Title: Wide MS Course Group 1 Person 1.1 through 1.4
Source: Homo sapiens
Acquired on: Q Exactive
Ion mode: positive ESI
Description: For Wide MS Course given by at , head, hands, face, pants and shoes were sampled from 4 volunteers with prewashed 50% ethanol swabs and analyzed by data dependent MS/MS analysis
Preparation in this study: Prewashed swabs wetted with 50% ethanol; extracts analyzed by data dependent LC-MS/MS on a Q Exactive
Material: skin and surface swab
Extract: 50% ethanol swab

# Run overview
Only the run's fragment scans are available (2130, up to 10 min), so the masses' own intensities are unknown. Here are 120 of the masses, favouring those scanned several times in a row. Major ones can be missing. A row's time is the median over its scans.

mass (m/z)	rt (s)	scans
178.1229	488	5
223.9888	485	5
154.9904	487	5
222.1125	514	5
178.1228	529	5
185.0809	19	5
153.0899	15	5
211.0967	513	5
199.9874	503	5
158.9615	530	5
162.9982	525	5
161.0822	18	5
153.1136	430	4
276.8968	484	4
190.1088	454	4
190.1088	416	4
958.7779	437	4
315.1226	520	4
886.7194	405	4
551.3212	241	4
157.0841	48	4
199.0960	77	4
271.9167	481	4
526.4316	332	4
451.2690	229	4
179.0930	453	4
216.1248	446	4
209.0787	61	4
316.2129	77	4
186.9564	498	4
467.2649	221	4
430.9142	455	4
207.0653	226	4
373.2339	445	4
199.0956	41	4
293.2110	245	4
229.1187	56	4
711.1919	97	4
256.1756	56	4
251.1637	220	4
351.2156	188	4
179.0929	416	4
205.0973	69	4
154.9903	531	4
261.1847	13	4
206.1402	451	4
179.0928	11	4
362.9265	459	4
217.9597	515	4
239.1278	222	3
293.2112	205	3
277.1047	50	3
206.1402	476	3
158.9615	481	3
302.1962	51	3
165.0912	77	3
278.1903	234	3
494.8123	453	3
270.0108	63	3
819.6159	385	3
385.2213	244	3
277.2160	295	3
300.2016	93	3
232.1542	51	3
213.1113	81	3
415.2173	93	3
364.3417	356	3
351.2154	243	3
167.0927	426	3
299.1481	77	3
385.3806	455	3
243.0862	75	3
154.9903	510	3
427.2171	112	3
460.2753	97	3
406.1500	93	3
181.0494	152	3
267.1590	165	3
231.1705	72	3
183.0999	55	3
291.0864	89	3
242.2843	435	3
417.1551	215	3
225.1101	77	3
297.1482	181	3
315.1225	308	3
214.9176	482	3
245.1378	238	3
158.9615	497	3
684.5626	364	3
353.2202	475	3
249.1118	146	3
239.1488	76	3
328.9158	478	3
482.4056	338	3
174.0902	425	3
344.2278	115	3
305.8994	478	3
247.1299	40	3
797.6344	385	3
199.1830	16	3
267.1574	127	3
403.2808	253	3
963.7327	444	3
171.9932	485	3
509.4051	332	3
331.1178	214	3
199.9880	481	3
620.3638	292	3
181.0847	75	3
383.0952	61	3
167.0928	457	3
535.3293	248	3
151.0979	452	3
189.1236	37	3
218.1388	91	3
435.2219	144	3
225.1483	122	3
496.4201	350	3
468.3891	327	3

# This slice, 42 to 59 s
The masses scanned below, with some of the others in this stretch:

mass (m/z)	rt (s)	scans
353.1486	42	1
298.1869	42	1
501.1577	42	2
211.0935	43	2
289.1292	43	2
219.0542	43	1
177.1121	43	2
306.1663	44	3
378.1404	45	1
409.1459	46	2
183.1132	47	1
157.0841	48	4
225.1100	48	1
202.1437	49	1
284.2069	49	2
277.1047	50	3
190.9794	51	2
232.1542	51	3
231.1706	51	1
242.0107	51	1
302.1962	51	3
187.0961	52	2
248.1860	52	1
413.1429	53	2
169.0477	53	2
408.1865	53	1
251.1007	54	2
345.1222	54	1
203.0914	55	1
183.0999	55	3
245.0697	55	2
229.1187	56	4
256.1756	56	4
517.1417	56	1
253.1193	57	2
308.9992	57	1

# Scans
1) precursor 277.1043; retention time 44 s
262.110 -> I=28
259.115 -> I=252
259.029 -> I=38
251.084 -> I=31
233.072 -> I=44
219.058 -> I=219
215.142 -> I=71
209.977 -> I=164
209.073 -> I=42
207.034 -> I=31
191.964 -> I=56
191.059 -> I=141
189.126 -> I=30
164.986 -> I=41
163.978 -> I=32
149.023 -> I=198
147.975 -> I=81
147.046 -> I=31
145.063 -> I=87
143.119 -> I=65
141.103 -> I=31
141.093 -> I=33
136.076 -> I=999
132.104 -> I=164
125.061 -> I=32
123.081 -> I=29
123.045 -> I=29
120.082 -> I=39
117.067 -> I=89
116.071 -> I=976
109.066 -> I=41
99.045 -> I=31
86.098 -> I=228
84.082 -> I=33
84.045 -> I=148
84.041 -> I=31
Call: By mass alone: 116.071 C5H10NO2+, 84.045 C4H6NO+.

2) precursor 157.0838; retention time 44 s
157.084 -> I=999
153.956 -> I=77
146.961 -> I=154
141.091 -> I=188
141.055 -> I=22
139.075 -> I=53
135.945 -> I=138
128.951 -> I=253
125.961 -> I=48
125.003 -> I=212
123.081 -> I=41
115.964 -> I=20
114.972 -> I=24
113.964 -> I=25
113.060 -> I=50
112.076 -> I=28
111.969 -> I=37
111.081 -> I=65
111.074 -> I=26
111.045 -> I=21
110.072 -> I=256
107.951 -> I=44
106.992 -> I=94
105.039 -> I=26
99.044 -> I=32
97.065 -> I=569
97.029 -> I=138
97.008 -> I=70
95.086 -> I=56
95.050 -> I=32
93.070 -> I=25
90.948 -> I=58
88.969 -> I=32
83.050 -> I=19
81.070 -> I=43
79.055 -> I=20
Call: Tentative composition C6H14NaO3+. The call may need more than this one scan.

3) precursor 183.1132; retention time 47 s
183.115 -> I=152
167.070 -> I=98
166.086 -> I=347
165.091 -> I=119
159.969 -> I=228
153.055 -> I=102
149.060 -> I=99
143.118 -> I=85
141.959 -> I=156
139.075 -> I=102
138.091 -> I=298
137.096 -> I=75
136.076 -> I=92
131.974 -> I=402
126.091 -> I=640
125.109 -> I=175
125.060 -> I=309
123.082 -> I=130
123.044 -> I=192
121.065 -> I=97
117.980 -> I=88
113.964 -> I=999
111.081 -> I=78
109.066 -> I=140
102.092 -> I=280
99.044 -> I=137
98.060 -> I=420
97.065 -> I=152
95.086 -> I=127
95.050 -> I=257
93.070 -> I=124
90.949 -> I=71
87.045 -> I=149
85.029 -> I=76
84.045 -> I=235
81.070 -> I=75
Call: The ion is C9H15N2O2+. May be an in-source fragment.
Peak assignments:
  166.086 C9H12NO2+
  139.075 C8H11O2+
  138.091 C8H12NO+
  136.076 C8H10NO+
  126.091 C7H12NO+
  125.060 C7H9O2+
  123.044 C7H7O2+
  121.065 C8H9O+
  111.081 C7H11O+
  102.092 C5H12NO+
  99.044 C5H7O2+
  98.060 C5H8NO+
  97.065 C6H9O+
  95.086 C7H11+
  95.050 C6H7O+
  93.070 C7H9+
  87.045 C4H7O2+
  85.029 C4H5O2+
  84.045 C4H6NO+
  81.070 C6H9+

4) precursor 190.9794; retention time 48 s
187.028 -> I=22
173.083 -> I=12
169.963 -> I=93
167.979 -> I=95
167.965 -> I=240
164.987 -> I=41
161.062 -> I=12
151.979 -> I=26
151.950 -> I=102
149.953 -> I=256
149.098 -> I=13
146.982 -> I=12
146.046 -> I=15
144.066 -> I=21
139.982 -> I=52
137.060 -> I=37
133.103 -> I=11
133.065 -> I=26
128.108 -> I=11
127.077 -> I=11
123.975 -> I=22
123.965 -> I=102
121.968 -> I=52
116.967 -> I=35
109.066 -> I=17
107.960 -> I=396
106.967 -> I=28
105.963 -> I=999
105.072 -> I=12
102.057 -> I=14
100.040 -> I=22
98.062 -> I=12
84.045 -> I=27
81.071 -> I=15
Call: Reads as inorganic or metal-containing ion.

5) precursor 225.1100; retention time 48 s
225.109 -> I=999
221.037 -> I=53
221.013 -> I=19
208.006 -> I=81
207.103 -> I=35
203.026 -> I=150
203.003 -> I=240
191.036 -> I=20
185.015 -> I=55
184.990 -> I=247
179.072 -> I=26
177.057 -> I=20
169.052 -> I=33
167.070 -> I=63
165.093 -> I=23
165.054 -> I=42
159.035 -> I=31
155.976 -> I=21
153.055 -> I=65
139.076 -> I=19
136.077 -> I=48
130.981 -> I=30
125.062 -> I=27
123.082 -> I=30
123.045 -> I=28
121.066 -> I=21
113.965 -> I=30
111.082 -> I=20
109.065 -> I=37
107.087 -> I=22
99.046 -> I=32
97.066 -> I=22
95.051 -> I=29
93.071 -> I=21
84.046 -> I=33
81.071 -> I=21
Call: Tentative composition C10H18NaO4+. A better scan would help confirm this.

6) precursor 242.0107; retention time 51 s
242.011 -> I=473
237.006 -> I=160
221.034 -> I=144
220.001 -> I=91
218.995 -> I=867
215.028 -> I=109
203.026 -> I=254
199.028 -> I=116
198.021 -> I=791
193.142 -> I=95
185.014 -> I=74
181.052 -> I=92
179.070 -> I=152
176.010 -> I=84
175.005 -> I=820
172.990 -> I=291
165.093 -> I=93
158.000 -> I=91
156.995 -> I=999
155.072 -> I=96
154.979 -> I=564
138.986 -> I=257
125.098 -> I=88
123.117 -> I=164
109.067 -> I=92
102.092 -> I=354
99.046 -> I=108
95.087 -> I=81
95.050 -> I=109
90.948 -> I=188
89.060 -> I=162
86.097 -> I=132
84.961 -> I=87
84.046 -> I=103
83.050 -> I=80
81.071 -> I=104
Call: Likely iron adduct ion: FeC8H12NO4+.

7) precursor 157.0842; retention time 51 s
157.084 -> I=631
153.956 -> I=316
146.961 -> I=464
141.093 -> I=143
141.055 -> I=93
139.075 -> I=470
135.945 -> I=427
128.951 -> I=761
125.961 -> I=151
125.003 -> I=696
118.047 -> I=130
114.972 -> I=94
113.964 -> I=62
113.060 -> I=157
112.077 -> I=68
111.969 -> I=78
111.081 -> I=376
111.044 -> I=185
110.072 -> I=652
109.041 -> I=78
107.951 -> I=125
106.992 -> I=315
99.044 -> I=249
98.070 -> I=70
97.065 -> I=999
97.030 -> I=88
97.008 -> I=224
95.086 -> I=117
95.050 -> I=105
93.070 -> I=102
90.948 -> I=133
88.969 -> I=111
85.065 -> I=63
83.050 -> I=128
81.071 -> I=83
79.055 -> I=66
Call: Tentative composition C6H14NaO3+. The call may need more than this one scan. Much of the strong signal is not assigned to this ion.

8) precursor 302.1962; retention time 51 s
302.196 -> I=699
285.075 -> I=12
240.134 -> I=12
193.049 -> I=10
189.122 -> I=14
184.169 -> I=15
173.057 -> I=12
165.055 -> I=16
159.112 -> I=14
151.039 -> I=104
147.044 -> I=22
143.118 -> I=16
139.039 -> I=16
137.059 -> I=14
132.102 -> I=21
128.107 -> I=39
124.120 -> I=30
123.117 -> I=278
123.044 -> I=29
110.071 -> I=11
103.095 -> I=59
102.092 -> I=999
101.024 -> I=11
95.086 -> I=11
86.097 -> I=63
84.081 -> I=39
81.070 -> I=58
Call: [M+H]+ of C15H27NO5; best candidate, uncertain: CC1(C)CC(OC(=O)CCC(=O)O)CC(C)(C)N1CCO.
Chance of each structure for C15H27NO5 [M+H]+:
  CC1(C)CC(OC(=O)CCC(=O)O)CC(C)(C)N1CCO: 64%
  CC1(C)CC(O)CC(C)(C)N1CCOC(=O)CCC(=O)O: 5%
  CCON1C(C)(C)CC(OC(=O)CCC(=O)O)CC1(C)C: 4%
  CC(O)N1C(C)(C)CC(OC(=O)CCC(=O)O)CC1(C)C: 3%
  not listed: 24%
Peak assignments:
  302.196 C15H28NO5+ (precursor)
  151.039 C8H7O3+
  123.117 C9H15+
  102.092 C5H12NO+
  86.097 C5H12N+
  81.070 C6H9+

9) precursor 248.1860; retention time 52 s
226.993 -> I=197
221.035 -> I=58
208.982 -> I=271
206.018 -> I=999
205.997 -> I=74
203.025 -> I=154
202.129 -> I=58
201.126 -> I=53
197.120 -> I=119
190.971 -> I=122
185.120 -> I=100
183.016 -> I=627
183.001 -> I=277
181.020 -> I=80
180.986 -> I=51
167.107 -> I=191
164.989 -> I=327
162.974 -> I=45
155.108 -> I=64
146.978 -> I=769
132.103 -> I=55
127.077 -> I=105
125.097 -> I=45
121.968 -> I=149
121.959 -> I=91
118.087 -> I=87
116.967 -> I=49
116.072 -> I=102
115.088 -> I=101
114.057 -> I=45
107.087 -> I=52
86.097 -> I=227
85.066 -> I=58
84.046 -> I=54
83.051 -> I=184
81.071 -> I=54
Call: Tentative composition C12H26NO4+. A better scan would help confirm this. Much of the strong signal is not assigned to this ion.

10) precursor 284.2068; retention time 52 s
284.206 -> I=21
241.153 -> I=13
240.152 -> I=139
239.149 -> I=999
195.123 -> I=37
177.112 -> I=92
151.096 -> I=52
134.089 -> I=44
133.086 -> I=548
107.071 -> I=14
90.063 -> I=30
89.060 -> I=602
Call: [M+NH4]+ of C12H26O6; best candidate, uncertain: 3,6,9,12,15-Pentaoxaheptadecan-1-ol, CCOCCOCCOCCOCCOCCO. Likely class: Organooxygen compounds.
Chance of each structure for C12H26O6 [M+NH4]+:
  3,6,9,12,15-Pentaoxaheptadecan-1-ol, CCOCCOCCOCCOCCOCCO: 55%
  not listed: 45%
Peak assignments:
  284.206 C12H30NO6+ (precursor)
  239.149 C10H23O6+
  151.096 C6H15O4+
  133.086 C6H13O3+
  89.060 C4H9O2+

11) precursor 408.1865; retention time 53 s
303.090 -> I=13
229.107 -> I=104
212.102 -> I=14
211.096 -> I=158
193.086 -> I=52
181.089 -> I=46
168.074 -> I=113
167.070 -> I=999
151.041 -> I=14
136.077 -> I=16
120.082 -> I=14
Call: Tentatively COc1cc(CC(O)CO)cc(OC)c1OC1OC(CO)C(O)C(O)C1O or a related isomer (C17H26O10, [M+NH4]+).
Peak assignments:
  229.107 C11H17O5+
  211.096 C11H15O4+
  193.086 C11H13O3+
  167.070 C9H11O3+

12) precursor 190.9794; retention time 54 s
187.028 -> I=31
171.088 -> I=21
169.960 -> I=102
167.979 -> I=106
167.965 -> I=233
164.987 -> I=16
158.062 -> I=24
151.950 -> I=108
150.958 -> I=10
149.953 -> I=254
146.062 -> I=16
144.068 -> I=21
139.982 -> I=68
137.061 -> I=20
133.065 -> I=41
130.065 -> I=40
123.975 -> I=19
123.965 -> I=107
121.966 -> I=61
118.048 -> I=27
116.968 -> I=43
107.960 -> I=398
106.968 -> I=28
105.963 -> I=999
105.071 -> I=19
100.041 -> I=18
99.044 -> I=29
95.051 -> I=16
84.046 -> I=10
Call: Reads as inorganic or metal-containing ion.

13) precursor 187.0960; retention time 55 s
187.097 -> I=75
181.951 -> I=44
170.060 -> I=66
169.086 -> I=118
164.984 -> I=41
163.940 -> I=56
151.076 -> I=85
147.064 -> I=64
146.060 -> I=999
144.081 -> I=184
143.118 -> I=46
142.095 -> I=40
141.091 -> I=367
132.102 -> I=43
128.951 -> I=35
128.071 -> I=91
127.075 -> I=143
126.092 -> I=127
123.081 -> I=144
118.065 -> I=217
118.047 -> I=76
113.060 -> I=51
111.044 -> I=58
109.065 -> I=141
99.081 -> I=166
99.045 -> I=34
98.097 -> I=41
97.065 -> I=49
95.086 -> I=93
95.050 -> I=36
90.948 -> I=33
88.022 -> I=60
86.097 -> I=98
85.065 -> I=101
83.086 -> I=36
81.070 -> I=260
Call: Ion C9H15O4+, likely [M+H]+ of C9H14O4; structure open.

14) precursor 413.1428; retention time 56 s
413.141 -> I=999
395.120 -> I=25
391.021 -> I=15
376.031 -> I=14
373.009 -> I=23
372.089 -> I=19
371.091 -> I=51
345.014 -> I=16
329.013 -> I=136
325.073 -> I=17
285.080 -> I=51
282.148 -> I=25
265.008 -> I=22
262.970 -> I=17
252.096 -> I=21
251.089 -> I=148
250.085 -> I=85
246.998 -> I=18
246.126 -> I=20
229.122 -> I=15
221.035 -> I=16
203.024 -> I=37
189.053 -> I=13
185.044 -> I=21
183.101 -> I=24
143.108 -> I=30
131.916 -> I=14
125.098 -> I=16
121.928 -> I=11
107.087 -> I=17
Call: Appears at about the same time as scan 11, and together they fit one molecule, C17H26O10, as [M+NH4]+ there and [M+Na]+ here. That would make the ion C17H26NaO10+.

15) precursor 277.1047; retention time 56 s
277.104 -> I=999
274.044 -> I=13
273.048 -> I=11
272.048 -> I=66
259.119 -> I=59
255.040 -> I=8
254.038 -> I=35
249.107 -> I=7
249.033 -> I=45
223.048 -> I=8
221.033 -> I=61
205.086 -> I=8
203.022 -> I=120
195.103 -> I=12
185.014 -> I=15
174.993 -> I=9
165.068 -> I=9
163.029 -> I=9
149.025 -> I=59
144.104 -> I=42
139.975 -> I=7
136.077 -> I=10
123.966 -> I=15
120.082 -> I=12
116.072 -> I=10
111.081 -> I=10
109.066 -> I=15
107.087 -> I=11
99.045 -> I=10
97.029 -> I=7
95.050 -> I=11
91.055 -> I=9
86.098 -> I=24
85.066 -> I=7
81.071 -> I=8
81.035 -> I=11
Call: By mass alone: 111.081 C7H11O+.

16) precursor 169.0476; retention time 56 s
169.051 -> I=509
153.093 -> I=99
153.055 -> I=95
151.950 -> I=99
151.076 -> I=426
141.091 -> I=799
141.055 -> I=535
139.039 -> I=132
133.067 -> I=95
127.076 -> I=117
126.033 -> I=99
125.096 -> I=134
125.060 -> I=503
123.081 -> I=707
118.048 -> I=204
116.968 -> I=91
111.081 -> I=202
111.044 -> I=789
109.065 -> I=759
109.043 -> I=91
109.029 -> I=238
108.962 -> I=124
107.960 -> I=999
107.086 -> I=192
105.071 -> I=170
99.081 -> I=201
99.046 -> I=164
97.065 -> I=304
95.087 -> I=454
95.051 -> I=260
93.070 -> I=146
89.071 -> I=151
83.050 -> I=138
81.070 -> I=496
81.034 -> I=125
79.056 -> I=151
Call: By mass alone: 97.065 C6H9O+, 89.071 C3H9N2O+, 83.050 C5H7O+.

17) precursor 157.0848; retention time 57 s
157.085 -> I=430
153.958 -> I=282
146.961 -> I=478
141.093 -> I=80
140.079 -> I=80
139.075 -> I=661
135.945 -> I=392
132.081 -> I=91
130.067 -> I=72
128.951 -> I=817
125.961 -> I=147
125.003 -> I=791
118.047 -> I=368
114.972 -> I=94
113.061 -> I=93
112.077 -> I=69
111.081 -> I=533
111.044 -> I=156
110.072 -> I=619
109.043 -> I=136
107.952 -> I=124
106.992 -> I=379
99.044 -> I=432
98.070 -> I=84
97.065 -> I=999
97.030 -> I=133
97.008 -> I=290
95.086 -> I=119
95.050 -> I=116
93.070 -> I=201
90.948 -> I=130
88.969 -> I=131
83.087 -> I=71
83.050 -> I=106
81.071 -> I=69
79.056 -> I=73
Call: Precursor loses H2O to 139.075, C2H6O to 111.044. By mass alone: 111.081 C7H11O+, 111.044 C6H7O2+, 110.072 C5H8N3+, 99.044 C5H7O2+, 97.065 C6H9O+, 95.086 C7H11+, 95.050 C6H7O+, 93.070 C7H9+, 83.050 C5H7O+.

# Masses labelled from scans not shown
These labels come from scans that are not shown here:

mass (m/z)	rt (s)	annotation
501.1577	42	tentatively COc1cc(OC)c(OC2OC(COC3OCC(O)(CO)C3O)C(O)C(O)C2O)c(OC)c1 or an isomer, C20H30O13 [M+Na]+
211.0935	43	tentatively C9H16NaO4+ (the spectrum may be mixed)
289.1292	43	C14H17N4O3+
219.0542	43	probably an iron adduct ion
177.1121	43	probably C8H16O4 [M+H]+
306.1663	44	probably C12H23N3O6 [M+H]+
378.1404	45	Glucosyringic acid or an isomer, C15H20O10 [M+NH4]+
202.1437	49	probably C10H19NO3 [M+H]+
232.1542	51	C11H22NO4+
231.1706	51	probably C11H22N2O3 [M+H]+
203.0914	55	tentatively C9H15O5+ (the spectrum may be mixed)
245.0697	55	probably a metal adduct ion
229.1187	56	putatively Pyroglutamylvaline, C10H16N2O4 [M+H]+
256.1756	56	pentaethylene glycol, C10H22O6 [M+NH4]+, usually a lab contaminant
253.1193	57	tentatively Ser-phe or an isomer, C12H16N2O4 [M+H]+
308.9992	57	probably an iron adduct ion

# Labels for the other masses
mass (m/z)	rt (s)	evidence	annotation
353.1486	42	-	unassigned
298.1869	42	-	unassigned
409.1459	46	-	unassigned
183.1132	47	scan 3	probably C9H15N2O2+
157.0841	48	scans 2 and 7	tentatively C6H14NaO3+
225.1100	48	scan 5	tentatively C10H18NaO4+
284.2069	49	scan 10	tentatively 3,6,9,12,15-Pentaoxaheptadecan-1-ol, C12H26O6 [M+NH4]+, usually a lab contaminant
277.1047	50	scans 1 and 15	unassigned
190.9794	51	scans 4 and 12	probably an inorganic or metal-containing ion
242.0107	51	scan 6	probably an iron adduct ion
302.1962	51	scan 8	tentatively CC1(C)CC(OC(=O)CCC(=O)O)CC(C)(C)N1CCO, C15H27NO5 [M+H]+, usually a lab contaminant
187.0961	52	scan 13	probably C9H14O4 [M+H]+
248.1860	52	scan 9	tentatively C12H26NO4+ (the spectrum may be mixed)
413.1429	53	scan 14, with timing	probably [M+Na]+ of the molecule that gives 408.1865 (tentatively COc1cc(CC(O)CO)cc(OC)c1OC1OC(CO)C(O)C(O)C1O or an isomer)
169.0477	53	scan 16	unassigned
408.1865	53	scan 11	tentatively COc1cc(CC(O)CO)cc(OC)c1OC1OC(CO)C(O)C(O)C1O or an isomer, C17H26O10 [M+NH4]+
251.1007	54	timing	probably [M+Na]+ of the molecule that gives 229.1187 (putatively Pyroglutamylvaline)
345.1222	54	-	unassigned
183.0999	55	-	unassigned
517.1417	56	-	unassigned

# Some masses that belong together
- At 53 s, 2 masses probably come from one molecule, tentatively COc1cc(CC(O)CO)cc(OC)c1OC1OC(CO)C(O)C(O)C1O or an isomer (C17H26O10): 408.1865 [M+NH4]+ and 413.1429 [M+Na]+.
- At 56 s, 2 masses probably come from one molecule, putatively Pyroglutamylvaline (C10H16N2O4): 229.1187 [M+H]+ and 251.1007 [M+Na]+.